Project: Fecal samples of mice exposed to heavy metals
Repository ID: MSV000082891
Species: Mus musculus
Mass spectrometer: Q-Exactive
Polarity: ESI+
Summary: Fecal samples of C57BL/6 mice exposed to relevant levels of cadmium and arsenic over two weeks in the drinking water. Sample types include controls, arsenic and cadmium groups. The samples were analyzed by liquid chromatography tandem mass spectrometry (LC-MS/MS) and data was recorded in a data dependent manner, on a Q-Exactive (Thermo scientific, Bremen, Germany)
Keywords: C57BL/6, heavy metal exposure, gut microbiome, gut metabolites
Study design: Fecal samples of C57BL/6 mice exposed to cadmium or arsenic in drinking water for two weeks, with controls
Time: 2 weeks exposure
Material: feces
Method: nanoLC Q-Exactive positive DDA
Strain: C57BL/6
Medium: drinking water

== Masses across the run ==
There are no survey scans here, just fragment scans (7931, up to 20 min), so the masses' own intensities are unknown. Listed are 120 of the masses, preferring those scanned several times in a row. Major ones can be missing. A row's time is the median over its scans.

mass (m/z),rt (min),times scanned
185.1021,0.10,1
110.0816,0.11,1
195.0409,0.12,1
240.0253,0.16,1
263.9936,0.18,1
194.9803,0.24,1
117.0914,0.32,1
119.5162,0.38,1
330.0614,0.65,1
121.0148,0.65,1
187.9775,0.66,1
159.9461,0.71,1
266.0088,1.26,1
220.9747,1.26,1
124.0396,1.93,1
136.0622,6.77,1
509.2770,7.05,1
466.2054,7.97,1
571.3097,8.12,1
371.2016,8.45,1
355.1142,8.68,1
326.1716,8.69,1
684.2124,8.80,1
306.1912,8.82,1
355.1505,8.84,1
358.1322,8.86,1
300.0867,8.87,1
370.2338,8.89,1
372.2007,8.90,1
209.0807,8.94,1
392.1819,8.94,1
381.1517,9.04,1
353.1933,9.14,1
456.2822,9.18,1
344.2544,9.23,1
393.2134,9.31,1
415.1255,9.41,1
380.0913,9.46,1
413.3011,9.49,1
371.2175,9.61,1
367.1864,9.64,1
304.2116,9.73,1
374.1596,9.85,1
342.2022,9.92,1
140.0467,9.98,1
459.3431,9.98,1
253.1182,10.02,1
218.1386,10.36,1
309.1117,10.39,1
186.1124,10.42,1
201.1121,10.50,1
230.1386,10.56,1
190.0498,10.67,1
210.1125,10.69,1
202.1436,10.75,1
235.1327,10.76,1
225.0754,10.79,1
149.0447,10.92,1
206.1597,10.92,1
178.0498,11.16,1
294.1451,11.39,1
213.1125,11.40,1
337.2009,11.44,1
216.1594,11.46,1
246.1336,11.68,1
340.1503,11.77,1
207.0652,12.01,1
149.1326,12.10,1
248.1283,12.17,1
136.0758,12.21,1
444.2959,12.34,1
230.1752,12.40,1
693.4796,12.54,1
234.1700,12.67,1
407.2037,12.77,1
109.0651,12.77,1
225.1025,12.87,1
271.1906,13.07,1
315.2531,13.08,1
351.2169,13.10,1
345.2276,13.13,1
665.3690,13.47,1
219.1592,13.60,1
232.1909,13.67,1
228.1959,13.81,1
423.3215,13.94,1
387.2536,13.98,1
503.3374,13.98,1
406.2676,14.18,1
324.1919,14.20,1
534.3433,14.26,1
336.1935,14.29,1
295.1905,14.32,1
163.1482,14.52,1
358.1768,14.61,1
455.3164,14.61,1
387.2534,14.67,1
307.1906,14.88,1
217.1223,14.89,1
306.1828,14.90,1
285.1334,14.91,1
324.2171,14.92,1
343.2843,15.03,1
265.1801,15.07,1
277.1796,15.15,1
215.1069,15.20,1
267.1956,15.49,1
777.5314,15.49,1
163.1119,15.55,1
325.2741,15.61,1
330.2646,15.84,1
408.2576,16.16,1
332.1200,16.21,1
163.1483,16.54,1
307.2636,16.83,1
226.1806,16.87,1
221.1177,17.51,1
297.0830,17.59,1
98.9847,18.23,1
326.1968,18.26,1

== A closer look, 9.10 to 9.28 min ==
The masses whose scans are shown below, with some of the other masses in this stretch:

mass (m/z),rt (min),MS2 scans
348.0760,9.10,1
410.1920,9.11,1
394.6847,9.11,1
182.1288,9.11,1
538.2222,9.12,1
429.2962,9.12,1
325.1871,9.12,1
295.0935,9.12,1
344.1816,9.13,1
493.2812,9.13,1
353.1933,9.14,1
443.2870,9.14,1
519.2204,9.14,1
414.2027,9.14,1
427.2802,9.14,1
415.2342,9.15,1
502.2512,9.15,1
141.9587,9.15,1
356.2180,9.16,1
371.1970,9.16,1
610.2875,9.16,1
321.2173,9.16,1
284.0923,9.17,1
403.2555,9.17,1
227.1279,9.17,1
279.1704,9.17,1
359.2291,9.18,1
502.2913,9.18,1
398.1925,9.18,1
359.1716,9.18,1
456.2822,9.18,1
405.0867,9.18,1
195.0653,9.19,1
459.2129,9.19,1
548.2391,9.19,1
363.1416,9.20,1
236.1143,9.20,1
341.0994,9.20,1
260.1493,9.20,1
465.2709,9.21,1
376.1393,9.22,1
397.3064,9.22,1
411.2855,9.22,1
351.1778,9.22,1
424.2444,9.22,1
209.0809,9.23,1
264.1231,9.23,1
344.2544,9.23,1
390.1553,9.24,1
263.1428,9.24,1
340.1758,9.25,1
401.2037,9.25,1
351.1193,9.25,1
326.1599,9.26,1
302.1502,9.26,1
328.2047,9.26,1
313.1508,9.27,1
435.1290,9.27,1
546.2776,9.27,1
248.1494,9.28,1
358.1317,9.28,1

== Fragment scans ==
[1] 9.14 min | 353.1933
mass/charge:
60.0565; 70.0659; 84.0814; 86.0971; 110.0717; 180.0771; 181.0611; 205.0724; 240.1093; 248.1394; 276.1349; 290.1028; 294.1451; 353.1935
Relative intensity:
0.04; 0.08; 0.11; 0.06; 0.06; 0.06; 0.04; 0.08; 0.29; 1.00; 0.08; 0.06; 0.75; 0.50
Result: Best ion formula, uncertain: C15H25N6O4+. Confidence 0.63.
Annotated peaks:
70.0659 = C4H8N+
84.0814 = C5H10N+
86.0971 = C5H12N+
110.0717 = C5H8N3+
180.0771 = C8H10N3O2+ (C7H15N3O2 lost)
181.0611 = C8H9N2O3+ (C7H16N4O lost)
205.0724 = C9H9N4O2+ (C6H16N2O2 lost)
240.1093 = C9H14N5O3+ (C6H11NO lost)
248.1394 = C13H18N3O2+ (C2H7N3O2 lost)
276.1349 = C14H18N3O3+ (CH7N3O lost)
294.1451 = C14H20N3O4+ (CH5N3 lost)
353.1935 = precursor

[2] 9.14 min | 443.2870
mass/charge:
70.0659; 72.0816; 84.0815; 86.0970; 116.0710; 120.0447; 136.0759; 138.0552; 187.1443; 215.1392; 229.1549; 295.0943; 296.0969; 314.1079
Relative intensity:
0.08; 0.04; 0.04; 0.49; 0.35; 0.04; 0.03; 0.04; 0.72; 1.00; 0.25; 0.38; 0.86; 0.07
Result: Ion C21H39N4O6+, likely [M+H]+ of C21H38N4O6; structure open. Confidence 0.94.
Structure candidates for C21H38N4O6 [M+H]+, most likely first:
CCC(C)C(NC(=O)C(N)C(C)O)C(=O)NC(C(=O)N1CCCC1C(=O)O)C(C)CC (in silico): 0.07
CCC(C)C(NC(=O)C(N)C(C)O)C(=O)NC(CC(C)C)C(=O)N1CCCC1C(=O)O (in silico): 0.04
not listed: 0.89
Annotated peaks:
70.0659 = C4H8N+
72.0816 = C4H10N+
84.0815 = C5H10N+
86.0970 = C5H12N+
116.0710 = C5H10NO2+
120.0447 = C7H6NO+
138.0552 = C7H8NO2+
187.1443 = C9H19N2O2+
215.1392 = C10H19N2O3+
229.1549 = C11H21N2O3+

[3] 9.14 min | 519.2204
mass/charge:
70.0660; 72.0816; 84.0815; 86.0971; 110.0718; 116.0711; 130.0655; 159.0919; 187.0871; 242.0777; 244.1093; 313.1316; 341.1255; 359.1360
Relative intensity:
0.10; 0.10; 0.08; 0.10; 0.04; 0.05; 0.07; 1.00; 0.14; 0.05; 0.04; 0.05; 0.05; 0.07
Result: Ion C23H31N6O8+, likely [M+H]+ of C23H30N6O8; structure open. Confidence 0.98.
Annotated peaks:
70.0660 = C4H8N+
72.0816 = C4H10N+
84.0815 = C5H10N+
86.0971 = C5H12N+
116.0711 = C5H10NO2+
130.0655 = C9H8N+
159.0919 = C10H11N2+
187.0871 = C11H11N2O+
242.0777 = C9H12N3O5+
313.1316 = C16H17N4O3+
359.1360 = C17H19N4O5+ (C6H12N2O3 lost)

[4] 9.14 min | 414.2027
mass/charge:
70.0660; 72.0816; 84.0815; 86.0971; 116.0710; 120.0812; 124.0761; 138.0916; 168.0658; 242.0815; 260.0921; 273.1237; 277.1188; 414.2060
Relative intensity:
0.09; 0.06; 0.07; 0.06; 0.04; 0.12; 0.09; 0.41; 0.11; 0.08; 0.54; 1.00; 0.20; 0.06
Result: C22H28N3O5+ fits the precursor's mass; [M+H]+ of C22H27N3O5. Structure not assigned.
Annotated peaks:
70.0660 = C4H8N+
72.0816 = C4H10N+
84.0815 = C5H10N+
86.0971 = C5H12N+
116.0710 = C5H10NO2+
120.0812 = C8H10N+
124.0761 = C7H10NO+
138.0916 = C8H12NO+
168.0658 = C8H10NO3+
242.0815 = C14H12NO3+ (C8H16N2O2 lost)
260.0921 = C14H14NO4+ (C8H14N2O lost)
273.1237 = C15H17N2O3+ (C7H11NO2 lost)
277.1188 = C14H17N2O4+ (C8H11NO lost)
414.2060 = precursor

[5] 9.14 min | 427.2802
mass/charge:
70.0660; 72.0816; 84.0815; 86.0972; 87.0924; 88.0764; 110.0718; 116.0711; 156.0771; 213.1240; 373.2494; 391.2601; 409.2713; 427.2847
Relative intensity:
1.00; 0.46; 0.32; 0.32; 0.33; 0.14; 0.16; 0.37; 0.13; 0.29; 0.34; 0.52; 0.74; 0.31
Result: Best ion formula, uncertain: C22H39N2O6+. Confidence 0.56.
Annotated peaks:
70.0660 = C4H8N+
72.0816 = C4H10N+
84.0815 = C5H10N+
86.0972 = C5H12N+
87.0924 = C4H11N2+
88.0764 = C4H10NO+
116.0711 = C5H10NO2+
213.1240 = C10H17N2O3+
373.2494 = C22H33N2O3+ (3 H2O lost)
391.2601 = C22H35N2O4+ (2 H2O lost)
409.2713 = C22H37N2O5+ (H2O lost)
427.2847 = precursor

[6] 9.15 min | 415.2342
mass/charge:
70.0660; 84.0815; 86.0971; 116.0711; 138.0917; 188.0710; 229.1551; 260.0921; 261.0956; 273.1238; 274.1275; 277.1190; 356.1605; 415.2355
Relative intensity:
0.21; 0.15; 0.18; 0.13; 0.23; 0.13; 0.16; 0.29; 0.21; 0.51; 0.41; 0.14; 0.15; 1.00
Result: Losses from the precursor: C3H9N to 356.1605. Fragments with one fitting formula: 116.0711 C5H10NO2+, 86.0971 C5H12N+, 84.0815 C5H10N+, 70.0660 C4H8N+. Often a marker: 86.0971 (leucine or isoleucine immonium), 84.0815 (lysine or pipecolate immonium), 70.0660 (proline immonium); isomers are possible.

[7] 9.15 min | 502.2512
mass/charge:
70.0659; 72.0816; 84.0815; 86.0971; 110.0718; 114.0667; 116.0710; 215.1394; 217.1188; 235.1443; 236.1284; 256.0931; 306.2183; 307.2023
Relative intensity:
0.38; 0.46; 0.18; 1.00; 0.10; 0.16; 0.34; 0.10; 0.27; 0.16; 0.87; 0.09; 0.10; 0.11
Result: Ion C21H36N5O9+, likely [M+H]+ of C21H35N5O9; structure open. Confidence 0.93. Likely class: Polypeptides. This scan alone may not settle the call.
Annotated peaks:
70.0659 = C4H8N+
72.0816 = C4H10N+
84.0815 = C5H10N+
86.0971 = C5H12N+
110.0718 = C5H8N3+
114.0667 = C4H8N3O+
116.0710 = C5H10NO2+
215.1394 = C10H19N2O3+
217.1188 = C9H17N2O4+
235.1443 = C13H19N2O2+
236.1284 = C13H18NO3+
256.0931 = C10H14N3O5+
306.2183 = C17H28N3O2+ (C4H8N2O7 lost)
307.2023 = C17H27N2O3+ (C4H9N3O6 lost)

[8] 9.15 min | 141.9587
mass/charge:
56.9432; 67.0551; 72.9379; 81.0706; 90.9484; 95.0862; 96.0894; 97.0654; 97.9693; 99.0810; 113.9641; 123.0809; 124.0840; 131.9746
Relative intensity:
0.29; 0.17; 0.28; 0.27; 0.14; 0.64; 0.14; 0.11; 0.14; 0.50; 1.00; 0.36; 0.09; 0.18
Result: Reads as iron adduct ion (FeC3H4NO2+). Confidence 0.97.

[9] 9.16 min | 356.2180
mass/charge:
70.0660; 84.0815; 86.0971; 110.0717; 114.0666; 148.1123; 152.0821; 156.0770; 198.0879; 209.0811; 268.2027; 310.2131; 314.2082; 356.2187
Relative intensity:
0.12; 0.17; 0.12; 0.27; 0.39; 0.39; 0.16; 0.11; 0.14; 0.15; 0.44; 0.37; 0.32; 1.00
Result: Tentatively N(alpha)-acetyl-N(tele)-(1,4-dihydroxynonan-3-yl)-histidine, CCCCCC(O)C(CCO)n1cnc(CC(NC(C)=O)C(=O)O)c1 (C17H29N3O5, [M+H]+). Confidence 0.55. Likely class: Carboxylic acids and derivatives.
Structure candidates for C17H29N3O5 [M+H]+, most likely first:
N(alpha)-acetyl-N(tele)-(1,4-dihydroxynonan-3-yl)-histidine, CCCCCC(O)C(CCO)n1cnc(CC(NC(C)=O)C(=O)O)c1: 0.55
not listed: 0.45
Annotated peaks:
70.0660 = C4H8N+
84.0815 = C5H10N+
86.0971 = C5H12N+
110.0717 = C5H8N3+
114.0666 = C4H8N3O+
148.1123 = C10H14N+
152.0821 = C7H10N3O+
156.0770 = C6H10N3O2+
198.0879 = C8H12N3O3+ (C9H18O2 lost)
209.0811 = C11H13O4+ (C6H17N3O lost)
268.2027 = C14H26N3O2+ (C3H4O3 lost)
310.2131 = C16H28N3O3+ (CH2O2 lost)
314.2082 = C15H28N3O4+ (C2H2O lost)
356.2187 = precursor

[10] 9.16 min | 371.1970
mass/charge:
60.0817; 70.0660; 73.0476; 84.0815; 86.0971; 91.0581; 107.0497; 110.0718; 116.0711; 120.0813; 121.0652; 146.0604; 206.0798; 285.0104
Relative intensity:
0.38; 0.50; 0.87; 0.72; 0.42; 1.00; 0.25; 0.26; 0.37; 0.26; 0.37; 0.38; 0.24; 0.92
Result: Ion C21H27N2O4+, likely [M]+ of C21H27N2O4; structure open. Confidence 0.80. Likely class: Carboxylic acids and derivatives. This scan alone may not settle the call.
Structure candidates for C21H27N2O4 [M]+, most likely first:
C[N+](C)(C)C(Cc1ccc(O)cc1)C(=O)NC(Cc1ccccc1)C(=O)O (in silico): 0.18
not listed: 0.82
Annotated peaks:
60.0817 = C3H10N+
70.0660 = C4H8N+
84.0815 = C5H10N+
86.0971 = C5H12N+
107.0497 = C7H7O+
116.0711 = C5H10NO2+
120.0813 = C8H10N+
121.0652 = C8H9O+
146.0604 = C9H8NO+

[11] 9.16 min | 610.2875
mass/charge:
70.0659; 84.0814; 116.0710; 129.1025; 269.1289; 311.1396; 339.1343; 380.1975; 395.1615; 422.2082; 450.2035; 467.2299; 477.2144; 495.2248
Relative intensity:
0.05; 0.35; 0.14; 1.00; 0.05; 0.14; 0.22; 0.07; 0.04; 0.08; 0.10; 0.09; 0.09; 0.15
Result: Ion C31H40N5O8+, likely [M+H]+ of C31H39N5O8; structure open. Confidence 0.97. Likely class: Carboxylic acids and derivatives.
Annotated peaks:
70.0659 = C4H8N+
84.0814 = C5H10N+
116.0710 = C5H10NO2+
129.1025 = C6H13N2O+
269.1289 = C16H17N2O2+
311.1396 = C18H19N2O3+
339.1343 = C19H19N2O4+
380.1975 = C22H26N3O3+
395.1615 = C22H23N2O5+
422.2082 = C24H28N3O4+ (C7H12N2O4 lost)
450.2035 = C25H28N3O5+ (C6H12N2O3 lost)
467.2299 = C25H31N4O5+ (C6H9NO3 lost)
477.2144 = C26H29N4O5+ (C5H11NO3 lost)
495.2248 = C26H31N4O6+ (C5H9NO2 lost)

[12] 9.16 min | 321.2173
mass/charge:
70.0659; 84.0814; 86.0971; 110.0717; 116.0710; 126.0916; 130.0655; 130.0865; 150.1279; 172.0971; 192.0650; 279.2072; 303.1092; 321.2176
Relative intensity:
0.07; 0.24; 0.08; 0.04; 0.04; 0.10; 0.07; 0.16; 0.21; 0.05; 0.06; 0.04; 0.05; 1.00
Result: Losses from the precursor: C2H2O to 279.2072. Candidate ion formulas, none certain: C18H29N2O3+ 0.51. The first would be C18H28N2O3 as [M+H]+. Under C18H29N2O3+: fragment formulas: 279.2072 C16H27N2O2+, 172.0971 C8H14NO3+, 150.1279 C10H16N+, 130.0865 C6H12NO2+, 130.0655 C9H8N+, 126.0916 C7H12NO+, 116.0710 C5H10NO2+, 86.0971 C5H12N+, 84.0814 C5H10N+, 70.0659 C4H8N+.

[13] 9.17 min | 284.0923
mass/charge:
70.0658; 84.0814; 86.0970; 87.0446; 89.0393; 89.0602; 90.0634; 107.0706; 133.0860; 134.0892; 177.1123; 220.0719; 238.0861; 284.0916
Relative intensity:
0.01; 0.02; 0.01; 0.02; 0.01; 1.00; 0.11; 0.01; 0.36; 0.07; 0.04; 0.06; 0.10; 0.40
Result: Level 4: C16H13NO4 | [M+H]+.
Annotated peaks:
238.0861 = C15H12NO2+ (CH2O2 lost)
284.0916 = precursor

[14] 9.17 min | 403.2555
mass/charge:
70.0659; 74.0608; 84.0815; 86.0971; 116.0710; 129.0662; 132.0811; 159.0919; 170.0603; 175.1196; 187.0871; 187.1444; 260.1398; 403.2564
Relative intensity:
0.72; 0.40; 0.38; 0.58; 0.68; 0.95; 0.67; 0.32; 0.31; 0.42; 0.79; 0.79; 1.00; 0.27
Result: Ion C18H35N4O6+, likely [M+H]+ of C18H34N4O6; structure open. This scan alone may not settle the call. Confidence 0.87.
Annotated peaks:
70.0659 = C4H8N+
74.0608 = C3H8NO+
84.0815 = C5H10N+
86.0971 = C5H12N+
116.0710 = C5H10NO2+
129.0662 = C5H9N2O2+
132.0811 = C9H10N+
159.0919 = C10H11N2+
170.0603 = C11H8NO+
175.1196 = C6H15N4O2+
187.0871 = C11H11N2O+
187.1444 = C9H19N2O2+
403.2564 = precursor

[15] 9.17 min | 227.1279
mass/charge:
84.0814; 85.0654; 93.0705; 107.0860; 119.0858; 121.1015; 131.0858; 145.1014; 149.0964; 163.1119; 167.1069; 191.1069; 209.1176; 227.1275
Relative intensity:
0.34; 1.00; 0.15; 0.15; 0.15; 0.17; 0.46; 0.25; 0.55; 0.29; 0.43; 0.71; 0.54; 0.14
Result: Losses from the precursor: H2O to 209.1176, 2 H2O to 191.1069, C2H4O2 to 167.1069, CH2O2 + H2O to 163.1119. Fragments with one fitting formula: 121.1015 C9H13+, 119.0858 C9H11+, 107.0860 C8H11+, 93.0705 C7H9+, 85.0654 C5H9O+, 84.0814 C5H10N+. Often a marker: 84.0814 (lysine or pipecolate immonium); isomers are possible.

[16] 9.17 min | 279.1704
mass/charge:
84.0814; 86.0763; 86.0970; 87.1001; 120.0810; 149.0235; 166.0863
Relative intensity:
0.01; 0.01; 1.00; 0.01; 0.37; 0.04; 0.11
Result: [M+H]+ of C15H22N2O3; a weak lead is H-Leu-Phe-OH, CC(C)CC(N)C(=O)NC(Cc1ccccc1)C(=O)O or something close to it. Confidence 0.53.
Annotated peaks:
86.0970 = C5H12N+ (C10H11NO3 lost)
120.0810 = C8H10N+ (C7H13NO3 lost)
149.0235 = C8H5O3+ (C7H18N2 lost)
166.0863 = C9H12NO2+ (C6H11NO lost)

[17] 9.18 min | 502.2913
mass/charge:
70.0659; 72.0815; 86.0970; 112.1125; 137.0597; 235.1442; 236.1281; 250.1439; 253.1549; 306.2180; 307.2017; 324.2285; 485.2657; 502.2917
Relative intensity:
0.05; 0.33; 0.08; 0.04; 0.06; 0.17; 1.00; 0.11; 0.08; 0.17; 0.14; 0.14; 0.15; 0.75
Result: Ion C27H40N3O6+, likely [M+H]+ of C27H39N3O6; structure open. Confidence 0.94.
Structure candidates for C27H39N3O6 [M+H]+, most likely first:
COc1cc(CCC(=O)NCCCCNCCCNC(=O)CCc2ccc(O)c(OC)c2)ccc1O (in silico): 0.16
COc1ccc(CCC(=O)NCCCCNCCCNC(=O)CCc2ccc(OC)c(O)c2)cc1O (in silico): 0.03
not listed: 0.81
Annotated peaks:
70.0659 = C4H8N+
72.0815 = C4H10N+
86.0970 = C5H12N+
137.0597 = C8H9O2+
235.1442 = C13H19N2O2+
236.1281 = C13H18NO3+
250.1439 = C14H20NO3+
253.1549 = C13H21N2O3+
306.2180 = C17H28N3O2+ (C10H12O4 lost)
307.2017 = C17H27N2O3+ (C10H13NO3 lost)
324.2285 = C17H30N3O3+ (C10H10O3 lost)
485.2657 = C27H37N2O6+ (NH3 lost)
502.2917 = precursor

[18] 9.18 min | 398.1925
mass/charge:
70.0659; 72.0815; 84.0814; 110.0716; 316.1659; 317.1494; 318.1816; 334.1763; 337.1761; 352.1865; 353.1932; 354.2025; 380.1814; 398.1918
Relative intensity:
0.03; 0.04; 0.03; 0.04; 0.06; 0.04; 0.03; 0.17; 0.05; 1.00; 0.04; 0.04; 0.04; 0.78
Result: Best ion formula, uncertain: C18H28N3O7+. Confidence 0.64.
Annotated peaks:
316.1659 = C17H22N3O3+
334.1763 = C17H24N3O4+ (CH2O2 + H2O lost)
337.1761 = C17H25N2O5+ (CH3NO2 lost)
352.1865 = C17H26N3O5+ (CH2O2 lost)
398.1918 = precursor

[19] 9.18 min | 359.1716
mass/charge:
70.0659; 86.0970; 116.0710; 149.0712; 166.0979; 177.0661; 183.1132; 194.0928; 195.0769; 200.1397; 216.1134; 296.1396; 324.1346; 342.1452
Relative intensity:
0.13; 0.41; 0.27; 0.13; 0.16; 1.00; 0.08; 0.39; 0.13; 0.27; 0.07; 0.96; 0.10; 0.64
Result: Best ion formula, uncertain: C18H23N4O4+. Confidence 0.63.
Annotated peaks:
70.0659 = C4H8N+
86.0970 = C5H12N+
116.0710 = C5H10NO2+
149.0712 = C8H9N2O+
166.0979 = C8H12N3O+ (C10H11NO3 lost)
177.0661 = C9H9N2O2+ (C9H14N2O2 lost)
183.1132 = C9H15N2O2+ (C9H8N2O2 lost)
194.0928 = C9H12N3O2+ (C9H11NO2 lost)
195.0769 = C9H11N2O3+ (C9H12N2O lost)
200.1397 = C9H18N3O2+ (C9H5NO2 lost)
216.1134 = C12H14N3O+ (C6H9NO3 lost)
296.1396 = C17H18N3O2+ (CH5NO2 lost)
324.1346 = C18H18N3O3+ (H2O + NH3 lost)
342.1452 = C18H20N3O4+ (NH3 lost)

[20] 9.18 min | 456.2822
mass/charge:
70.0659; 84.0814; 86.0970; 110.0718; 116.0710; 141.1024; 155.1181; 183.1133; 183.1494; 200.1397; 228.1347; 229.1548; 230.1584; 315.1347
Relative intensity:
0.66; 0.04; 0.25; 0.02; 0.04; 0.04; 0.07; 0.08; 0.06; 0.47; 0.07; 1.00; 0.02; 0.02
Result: Composition C21H38N5O6+; not identified further. Confidence 0.99. Likely class: Polypeptides.
Annotated peaks:
70.0659 = C4H8N+
86.0970 = C5H12N+
116.0710 = C5H10NO2+
155.1181 = C8H15N2O+
183.1133 = C9H15N2O2+
183.1494 = C10H19N2O+
200.1397 = C9H18N3O2+
228.1347 = C10H18N3O3+
229.1548 = C11H21N2O3+

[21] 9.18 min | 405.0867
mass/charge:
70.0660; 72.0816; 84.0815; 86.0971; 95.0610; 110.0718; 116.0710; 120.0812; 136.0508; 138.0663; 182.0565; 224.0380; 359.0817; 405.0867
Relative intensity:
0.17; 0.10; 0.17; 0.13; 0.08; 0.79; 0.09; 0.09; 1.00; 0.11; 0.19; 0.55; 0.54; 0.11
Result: Losses from the precursor: CH2O2 to 359.0817. Candidate ion formulas, none certain: C17H17N4O6S+ 0.56. The first would be C17H16N4O6S as [M+H]+. Under C17H17N4O6S+: assigned ions: 359.0817 C16H15N4O4S+, 224.0380 C10H10NO3S+, 182.0565 C7H8N3O3+, 138.0663 C6H8N3O+, 136.0508 C6H6N3O+, 120.0812 C8H10N+, 116.0710 C5H10NO2+, 110.0718 C5H8N3+, 95.0610 C5H7N2+, 84.0815 C5H10N+, 72.0816 C4H10N+, 70.0660 C4H8N+.

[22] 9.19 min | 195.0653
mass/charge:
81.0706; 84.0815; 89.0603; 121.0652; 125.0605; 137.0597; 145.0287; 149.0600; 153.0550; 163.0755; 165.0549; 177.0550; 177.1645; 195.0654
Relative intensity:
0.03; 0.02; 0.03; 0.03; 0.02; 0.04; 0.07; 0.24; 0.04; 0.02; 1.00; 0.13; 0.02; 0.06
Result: Composition C10H11O4+; not identified further. Confidence 1.00.
Annotated peaks:
145.0287 = C9H5O2+
149.0600 = C9H9O2+ (CH2O2 lost)
153.0550 = C8H9O3+ (C2H2O lost)
165.0549 = C9H9O3+ (CH2O lost)
177.0550 = C10H9O3+ (H2O lost)
195.0654 = precursor

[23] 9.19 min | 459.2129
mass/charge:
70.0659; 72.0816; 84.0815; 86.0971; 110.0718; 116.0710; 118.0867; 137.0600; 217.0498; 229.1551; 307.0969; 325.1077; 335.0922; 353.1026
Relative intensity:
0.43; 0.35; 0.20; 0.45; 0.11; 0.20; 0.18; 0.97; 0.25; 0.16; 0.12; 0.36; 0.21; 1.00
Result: Fragments with one fitting formula: 118.0867 C5H12NO2+, 116.0710 C5H10NO2+, 110.0718 C5H8N3+, 86.0971 C5H12N+, 84.0815 C5H10N+, 72.0816 C4H10N+, 70.0659 C4H8N+. Often a marker: 86.0971 (leucine or isoleucine immonium), 84.0815 (lysine or pipecolate immonium), 70.0659 (proline immonium); isomers are possible.

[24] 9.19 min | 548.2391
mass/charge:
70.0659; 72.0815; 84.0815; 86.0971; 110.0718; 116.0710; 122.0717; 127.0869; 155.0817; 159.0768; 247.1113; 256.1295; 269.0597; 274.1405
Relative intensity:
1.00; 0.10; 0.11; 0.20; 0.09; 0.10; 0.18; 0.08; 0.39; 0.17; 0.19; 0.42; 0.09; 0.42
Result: Best ion formula, uncertain: C22H38N5O9S+. Confidence 0.77.
Annotated peaks:
70.0659 = C4H8N+
72.0815 = C4H10N+
84.0815 = C5H10N+
86.0971 = C5H12N+
110.0718 = C5H8N3+
116.0710 = C5H10NO2+
122.0717 = C6H8N3+
127.0869 = C6H11N2O+
155.0817 = C7H11N2O2+
159.0768 = C6H11N2O3+
256.1295 = C11H18N3O4+
274.1405 = C11H20N3O5+

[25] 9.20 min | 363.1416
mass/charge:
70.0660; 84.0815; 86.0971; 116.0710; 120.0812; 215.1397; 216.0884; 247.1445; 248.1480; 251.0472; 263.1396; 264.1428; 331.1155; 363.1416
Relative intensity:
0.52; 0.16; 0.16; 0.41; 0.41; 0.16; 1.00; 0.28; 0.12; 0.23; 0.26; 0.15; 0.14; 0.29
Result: Losses from the precursor: CH4O to 331.1155. Fragments with one fitting formula: 120.0812 C8H10N+, 116.0710 C5H10NO2+, 86.0971 C5H12N+, 84.0815 C5H10N+, 70.0660 C4H8N+. Often a marker: 120.0812 (phenylalanine immonium), 86.0971 (leucine or isoleucine immonium), 84.0815 (lysine or pipecolate immonium); isomers are possible.

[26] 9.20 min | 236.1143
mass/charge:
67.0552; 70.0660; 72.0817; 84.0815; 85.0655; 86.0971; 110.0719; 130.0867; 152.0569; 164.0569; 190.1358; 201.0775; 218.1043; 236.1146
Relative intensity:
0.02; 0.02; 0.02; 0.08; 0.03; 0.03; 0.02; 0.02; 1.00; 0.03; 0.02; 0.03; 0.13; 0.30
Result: Ion C10H14N5O2+, likely [M+H]+ of C10H13N5O2; structure open. Confidence 0.98.
Annotated peaks:
84.0815 = C5H10N+ (C5H4N4O2 lost)
152.0569 = C5H6N5O+ (C5H8O lost)
218.1043 = C10H12N5O+ (H2O lost)
236.1146 = precursor

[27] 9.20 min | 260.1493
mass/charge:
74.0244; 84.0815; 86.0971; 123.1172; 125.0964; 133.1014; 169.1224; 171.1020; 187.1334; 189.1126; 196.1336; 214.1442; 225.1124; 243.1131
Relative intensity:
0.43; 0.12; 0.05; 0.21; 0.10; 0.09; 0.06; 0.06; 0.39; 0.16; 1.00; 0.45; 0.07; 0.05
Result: Ion C12H22NO5+, likely [M+H]+ of C12H21NO5; structure open. Confidence 0.96.
Structure candidates for C12H21NO5 [M+H]+, most likely first:
NC(CC(=O)CCCCCCCC(=O)O)C(=O)O (in silico): 0.13
not listed: 0.87
Annotated peaks:
74.0244 = C2H4NO2+ (C10H18O3 lost)
84.0815 = C5H10N+ (C7H12O5 lost)
86.0971 = C5H12N+ (C7H10O5 lost)
123.1172 = C9H15+ (C3H7NO5 lost)
125.0964 = C8H13O+ (C4H9NO4 lost)
133.1014 = C10H13+
169.1224 = C10H17O2+ (C2H5NO3 lost)
171.1020 = C9H15O3+ (C3H7NO2 lost)
187.1334 = C10H19O3+ (C2H3NO2 lost)
189.1126 = C9H17O4+ (C3H5NO lost)
196.1336 = C11H18NO2+ (CH2O2 + H2O lost)
214.1442 = C11H20NO3+ (CH2O2 lost)
225.1124 = C12H17O4+ (H2O + NH3 lost)

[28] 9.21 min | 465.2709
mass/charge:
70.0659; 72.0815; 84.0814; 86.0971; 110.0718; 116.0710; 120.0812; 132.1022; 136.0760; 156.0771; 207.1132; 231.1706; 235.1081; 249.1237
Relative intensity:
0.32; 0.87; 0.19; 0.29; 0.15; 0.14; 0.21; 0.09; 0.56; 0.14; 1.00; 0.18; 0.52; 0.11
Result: Ion C23H37N4O6+, likely [M+H]+ of C23H36N4O6; structure open. Confidence 0.96.
Annotated peaks:
70.0659 = C4H8N+
72.0815 = C4H10N+
84.0814 = C5H10N+
86.0971 = C5H12N+
110.0718 = C5H8N3+
116.0710 = C5H10NO2+
120.0812 = C8H10N+
132.1022 = C6H14NO2+
136.0760 = C8H10NO+
156.0771 = C6H10N3O2+
207.1132 = C11H15N2O2+
231.1706 = C11H23N2O3+
235.1081 = C12H15N2O3+
249.1237 = C13H17N2O3+

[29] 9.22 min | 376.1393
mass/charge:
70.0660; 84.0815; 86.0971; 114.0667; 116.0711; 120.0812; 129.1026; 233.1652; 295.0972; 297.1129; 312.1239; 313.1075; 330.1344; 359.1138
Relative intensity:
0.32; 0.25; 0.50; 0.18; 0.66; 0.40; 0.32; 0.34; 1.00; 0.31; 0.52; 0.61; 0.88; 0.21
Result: Composition C19H22NO7+; not identified further. Confidence 0.98.
Annotated peaks:
70.0660 = C4H8N+
84.0815 = C5H10N+
86.0971 = C5H12N+
116.0711 = C5H10NO2+
120.0812 = C8H10N+
295.0972 = C18H15O4+
297.1129 = C18H17O4+ (CH5NO3 lost)
312.1239 = C18H18NO4+ (CH2O2 + H2O lost)
313.1075 = C18H17O5+ (CH5NO2 lost)
330.1344 = C18H20NO5+ (CH2O2 lost)
359.1138 = C19H19O7+ (NH3 lost)

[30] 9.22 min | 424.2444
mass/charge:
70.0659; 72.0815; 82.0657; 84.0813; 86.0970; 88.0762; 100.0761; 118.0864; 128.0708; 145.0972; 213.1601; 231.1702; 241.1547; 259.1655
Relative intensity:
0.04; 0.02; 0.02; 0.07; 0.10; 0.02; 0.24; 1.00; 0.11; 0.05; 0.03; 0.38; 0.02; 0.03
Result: Ion C21H34N3O6+, likely [M+H]+ of C21H33N3O6; structure open. Confidence 0.98.
Annotated peaks:
84.0813 = C5H10N+
86.0970 = C5H12N+
100.0761 = C5H10NO+
118.0864 = C5H12NO2+
128.0708 = C6H10NO2+
145.0972 = C6H13N2O2+
231.1702 = C11H23N2O3+ (C10H11NO3 lost)

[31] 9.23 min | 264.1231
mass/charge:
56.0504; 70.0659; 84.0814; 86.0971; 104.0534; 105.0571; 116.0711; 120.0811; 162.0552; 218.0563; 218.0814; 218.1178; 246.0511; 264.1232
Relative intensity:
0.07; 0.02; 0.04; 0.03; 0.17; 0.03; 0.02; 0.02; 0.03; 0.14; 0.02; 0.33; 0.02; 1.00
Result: Ion C14H18NO4+, likely [M+H]+ of C14H17NO4; structure open. Confidence 0.77.
Annotated peaks:
56.0504 = C3H6N+
70.0659 = C4H8N+ (C10H10O4 lost)
84.0814 = C5H10N+ (C9H8O4 lost)
86.0971 = C5H12N+ (C9H6O4 lost)
116.0711 = C5H10NO2+ (C9H8O2 lost)
120.0811 = C8H10N+ (C6H8O4 lost)
162.0552 = C9H8NO2+ (C5H10O2 lost)
218.0814 = C12H12NO3+ (C2H6O lost)
218.1178 = C13H16NO2+ (CH2O2 lost)
264.1232 = precursor

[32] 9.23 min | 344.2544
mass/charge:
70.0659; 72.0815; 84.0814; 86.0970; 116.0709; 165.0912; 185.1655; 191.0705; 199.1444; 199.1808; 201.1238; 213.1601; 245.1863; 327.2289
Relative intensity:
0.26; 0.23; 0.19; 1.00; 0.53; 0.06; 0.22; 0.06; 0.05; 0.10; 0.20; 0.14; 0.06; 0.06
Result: Ion C17H34N3O4+, likely [M+H]+ of C17H33N3O4; structure open. Confidence 0.95.
Annotated peaks:
70.0659 = C4H8N+
72.0815 = C4H10N+
84.0814 = C5H10N+
86.0970 = C5H12N+
116.0709 = C5H10NO2+
165.0912 = C10H13O2+
185.1655 = C10H21N2O+ (C7H13NO3 lost)
199.1444 = C10H19N2O2+ (C7H15NO2 lost)
199.1808 = C11H23N2O+ (C6H11NO3 lost)
201.1238 = C9H17N2O3+ (C8H17NO lost)
213.1601 = C11H21N2O2+ (C6H13NO2 lost)
245.1863 = C12H25N2O3+ (C5H9NO lost)
327.2289 = C17H31N2O4+ (NH3 lost)

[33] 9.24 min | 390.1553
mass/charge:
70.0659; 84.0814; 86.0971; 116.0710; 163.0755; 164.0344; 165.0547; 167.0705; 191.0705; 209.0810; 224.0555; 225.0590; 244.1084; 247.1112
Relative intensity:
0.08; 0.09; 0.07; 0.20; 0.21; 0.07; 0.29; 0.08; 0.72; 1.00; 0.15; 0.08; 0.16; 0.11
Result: Ion C20H24NO7+, likely [M+H]+ of C20H23NO7; structure open. Confidence 0.97.
Annotated peaks:
70.0659 = C4H8N+
84.0814 = C5H10N+
86.0971 = C5H12N+
116.0710 = C5H10NO2+
163.0755 = C10H11O2+
164.0344 = C8H6NO3+
165.0547 = C9H9O3+
167.0705 = C9H11O3+
191.0705 = C11H11O3+ (C9H13NO4 lost)
209.0810 = C11H13O4+ (C9H11NO3 lost)
224.0555 = C10H10NO5+ (C10H14O2 lost)

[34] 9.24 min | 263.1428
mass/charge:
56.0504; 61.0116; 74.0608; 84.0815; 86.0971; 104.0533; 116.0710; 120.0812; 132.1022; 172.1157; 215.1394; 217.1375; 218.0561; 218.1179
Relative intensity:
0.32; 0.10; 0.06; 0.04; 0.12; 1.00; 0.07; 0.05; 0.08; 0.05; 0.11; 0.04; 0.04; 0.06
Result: Composition C11H23N2O3S+; not identified further. Confidence 1.00.
Annotated peaks:
56.0504 = C3H6N+
61.0116 = C2H5S+
74.0608 = C3H8NO+ (C8H15NO2S lost)
86.0971 = C5H12N+ (C6H11NO3S lost)
104.0533 = C4H10NS+ (C7H13NO3 lost)
116.0710 = C5H10NO2+ (C6H13NOS lost)
120.0812 = C8H10N+
132.1022 = C6H14NO2+ (C5H9NOS lost)
172.1157 = C9H18NS+ (C2H5NO3 lost)
215.1394 = C10H19N2O3+ (CH4S lost)
217.1375 = C10H21N2OS+ (CH2O2 lost)

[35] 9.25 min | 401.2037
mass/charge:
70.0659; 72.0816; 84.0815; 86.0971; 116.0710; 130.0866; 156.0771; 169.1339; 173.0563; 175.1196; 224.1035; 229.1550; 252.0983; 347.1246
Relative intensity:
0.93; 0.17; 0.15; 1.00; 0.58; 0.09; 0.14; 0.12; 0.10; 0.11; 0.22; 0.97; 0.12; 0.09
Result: Ion C17H29N4O7+, likely [M+H]+ of C17H28N4O7; structure open. Confidence 0.98.
Annotated peaks:
70.0659 = C4H8N+
72.0816 = C4H10N+
84.0815 = C5H10N+
86.0971 = C5H12N+
116.0710 = C5H10NO2+
130.0866 = C6H12NO2+
156.0771 = C6H10N3O2+
169.1339 = C9H17N2O+
173.0563 = C6H9N2O4+
175.1196 = C6H15N4O2+
224.1035 = C10H14N3O3+ (C7H15NO4 lost)
229.1550 = C11H21N2O3+ (C6H8N2O4 lost)
252.0983 = C11H14N3O4+ (C6H15NO3 lost)

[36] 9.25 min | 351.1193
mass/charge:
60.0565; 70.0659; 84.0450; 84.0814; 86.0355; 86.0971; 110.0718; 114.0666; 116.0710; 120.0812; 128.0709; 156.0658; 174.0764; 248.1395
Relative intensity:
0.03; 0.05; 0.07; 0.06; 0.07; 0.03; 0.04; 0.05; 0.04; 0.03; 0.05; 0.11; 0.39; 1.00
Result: Fragments with one fitting formula: 114.0666 C4H8N3O+, 84.0814 C5H10N+, 84.0450 C4H6NO+.

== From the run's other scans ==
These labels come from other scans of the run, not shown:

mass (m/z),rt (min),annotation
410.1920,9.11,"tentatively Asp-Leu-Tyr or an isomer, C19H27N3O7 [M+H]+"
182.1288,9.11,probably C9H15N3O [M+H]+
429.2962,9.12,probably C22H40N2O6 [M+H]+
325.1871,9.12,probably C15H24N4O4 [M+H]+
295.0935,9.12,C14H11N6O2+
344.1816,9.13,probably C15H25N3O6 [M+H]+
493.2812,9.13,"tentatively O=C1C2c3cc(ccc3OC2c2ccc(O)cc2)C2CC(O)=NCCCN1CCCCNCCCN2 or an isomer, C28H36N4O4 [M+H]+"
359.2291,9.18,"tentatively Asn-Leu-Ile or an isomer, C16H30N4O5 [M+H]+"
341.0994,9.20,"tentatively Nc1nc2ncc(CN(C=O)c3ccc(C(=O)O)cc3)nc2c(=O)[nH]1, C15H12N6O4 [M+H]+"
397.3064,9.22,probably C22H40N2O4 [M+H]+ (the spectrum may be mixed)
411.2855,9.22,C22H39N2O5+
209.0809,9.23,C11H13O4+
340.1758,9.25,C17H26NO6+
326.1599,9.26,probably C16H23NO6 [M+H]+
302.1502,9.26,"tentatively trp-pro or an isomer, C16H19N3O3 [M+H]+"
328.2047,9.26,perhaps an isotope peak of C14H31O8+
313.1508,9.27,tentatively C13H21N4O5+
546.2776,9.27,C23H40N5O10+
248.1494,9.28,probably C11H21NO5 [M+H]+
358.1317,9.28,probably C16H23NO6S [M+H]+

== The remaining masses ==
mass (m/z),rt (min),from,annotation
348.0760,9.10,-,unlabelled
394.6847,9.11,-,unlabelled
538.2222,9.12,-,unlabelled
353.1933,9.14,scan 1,tentatively C15H25N6O4+
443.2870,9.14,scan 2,probably C21H38N4O6 [M+H]+
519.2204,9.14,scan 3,probably C23H30N6O8 [M+H]+
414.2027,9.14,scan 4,probably C22H27N3O5 [M+H]+
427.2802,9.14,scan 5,tentatively C22H39N2O6+
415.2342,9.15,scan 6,unlabelled
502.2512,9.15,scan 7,probably C21H35N5O9 [M+H]+
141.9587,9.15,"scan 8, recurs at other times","probably an iron adduct ion (perhaps background, or a peak's tail)"
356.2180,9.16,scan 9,"tentatively N(alpha)-acetyl-N(tele)-(1,4-dihydroxynonan-3-yl)-histidine, C17H29N3O5 [M+H]+"
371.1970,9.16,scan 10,probably C21H27N2O4 [M]+
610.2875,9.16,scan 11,probably C31H39N5O8 [M+H]+
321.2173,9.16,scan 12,unlabelled
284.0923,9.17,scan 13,probably C16H13NO4 [M+H]+
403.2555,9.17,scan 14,probably C18H34N4O6 [M+H]+
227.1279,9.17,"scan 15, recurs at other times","unlabelled (perhaps background, or a peak's tail)"
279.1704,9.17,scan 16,"tentatively H-Leu-Phe-OH or an isomer, C15H22N2O3 [M+H]+"
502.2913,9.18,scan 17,probably C27H39N3O6 [M+H]+
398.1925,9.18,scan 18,tentatively C18H28N3O7+
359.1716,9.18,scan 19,tentatively C18H23N4O4+
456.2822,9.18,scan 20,C21H38N5O6+
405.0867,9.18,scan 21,unlabelled
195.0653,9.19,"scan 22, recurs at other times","C10H11O4+ (perhaps background, or a peak's tail)"
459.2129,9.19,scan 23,unlabelled
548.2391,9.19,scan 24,tentatively C22H38N5O9S+
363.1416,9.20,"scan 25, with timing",probably [M+K]+ of the molecule that gives 325.1871 (C15H24N4O4)
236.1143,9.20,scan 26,probably C10H13N5O2 [M+H]+
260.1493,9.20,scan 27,probably C12H21NO5 [M+H]+
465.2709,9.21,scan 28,probably C23H36N4O6 [M+H]+
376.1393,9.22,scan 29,C19H22NO7+
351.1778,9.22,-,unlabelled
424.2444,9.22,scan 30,probably C21H33N3O6 [M+H]+
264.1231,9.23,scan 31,probably C14H17NO4 [M+H]+
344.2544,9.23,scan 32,probably C17H33N3O4 [M+H]+
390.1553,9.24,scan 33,probably C20H23NO7 [M+H]+
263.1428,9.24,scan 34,C11H23N2O3S+
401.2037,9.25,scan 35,probably C17H28N4O7 [M+H]+
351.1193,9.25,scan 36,unlabelled
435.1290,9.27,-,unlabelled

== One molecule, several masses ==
- At 9.12 min, 2 masses probably come from one molecule, C15H24N4O4: 325.1871 [M+H]+ and 363.1416 [M+K]+.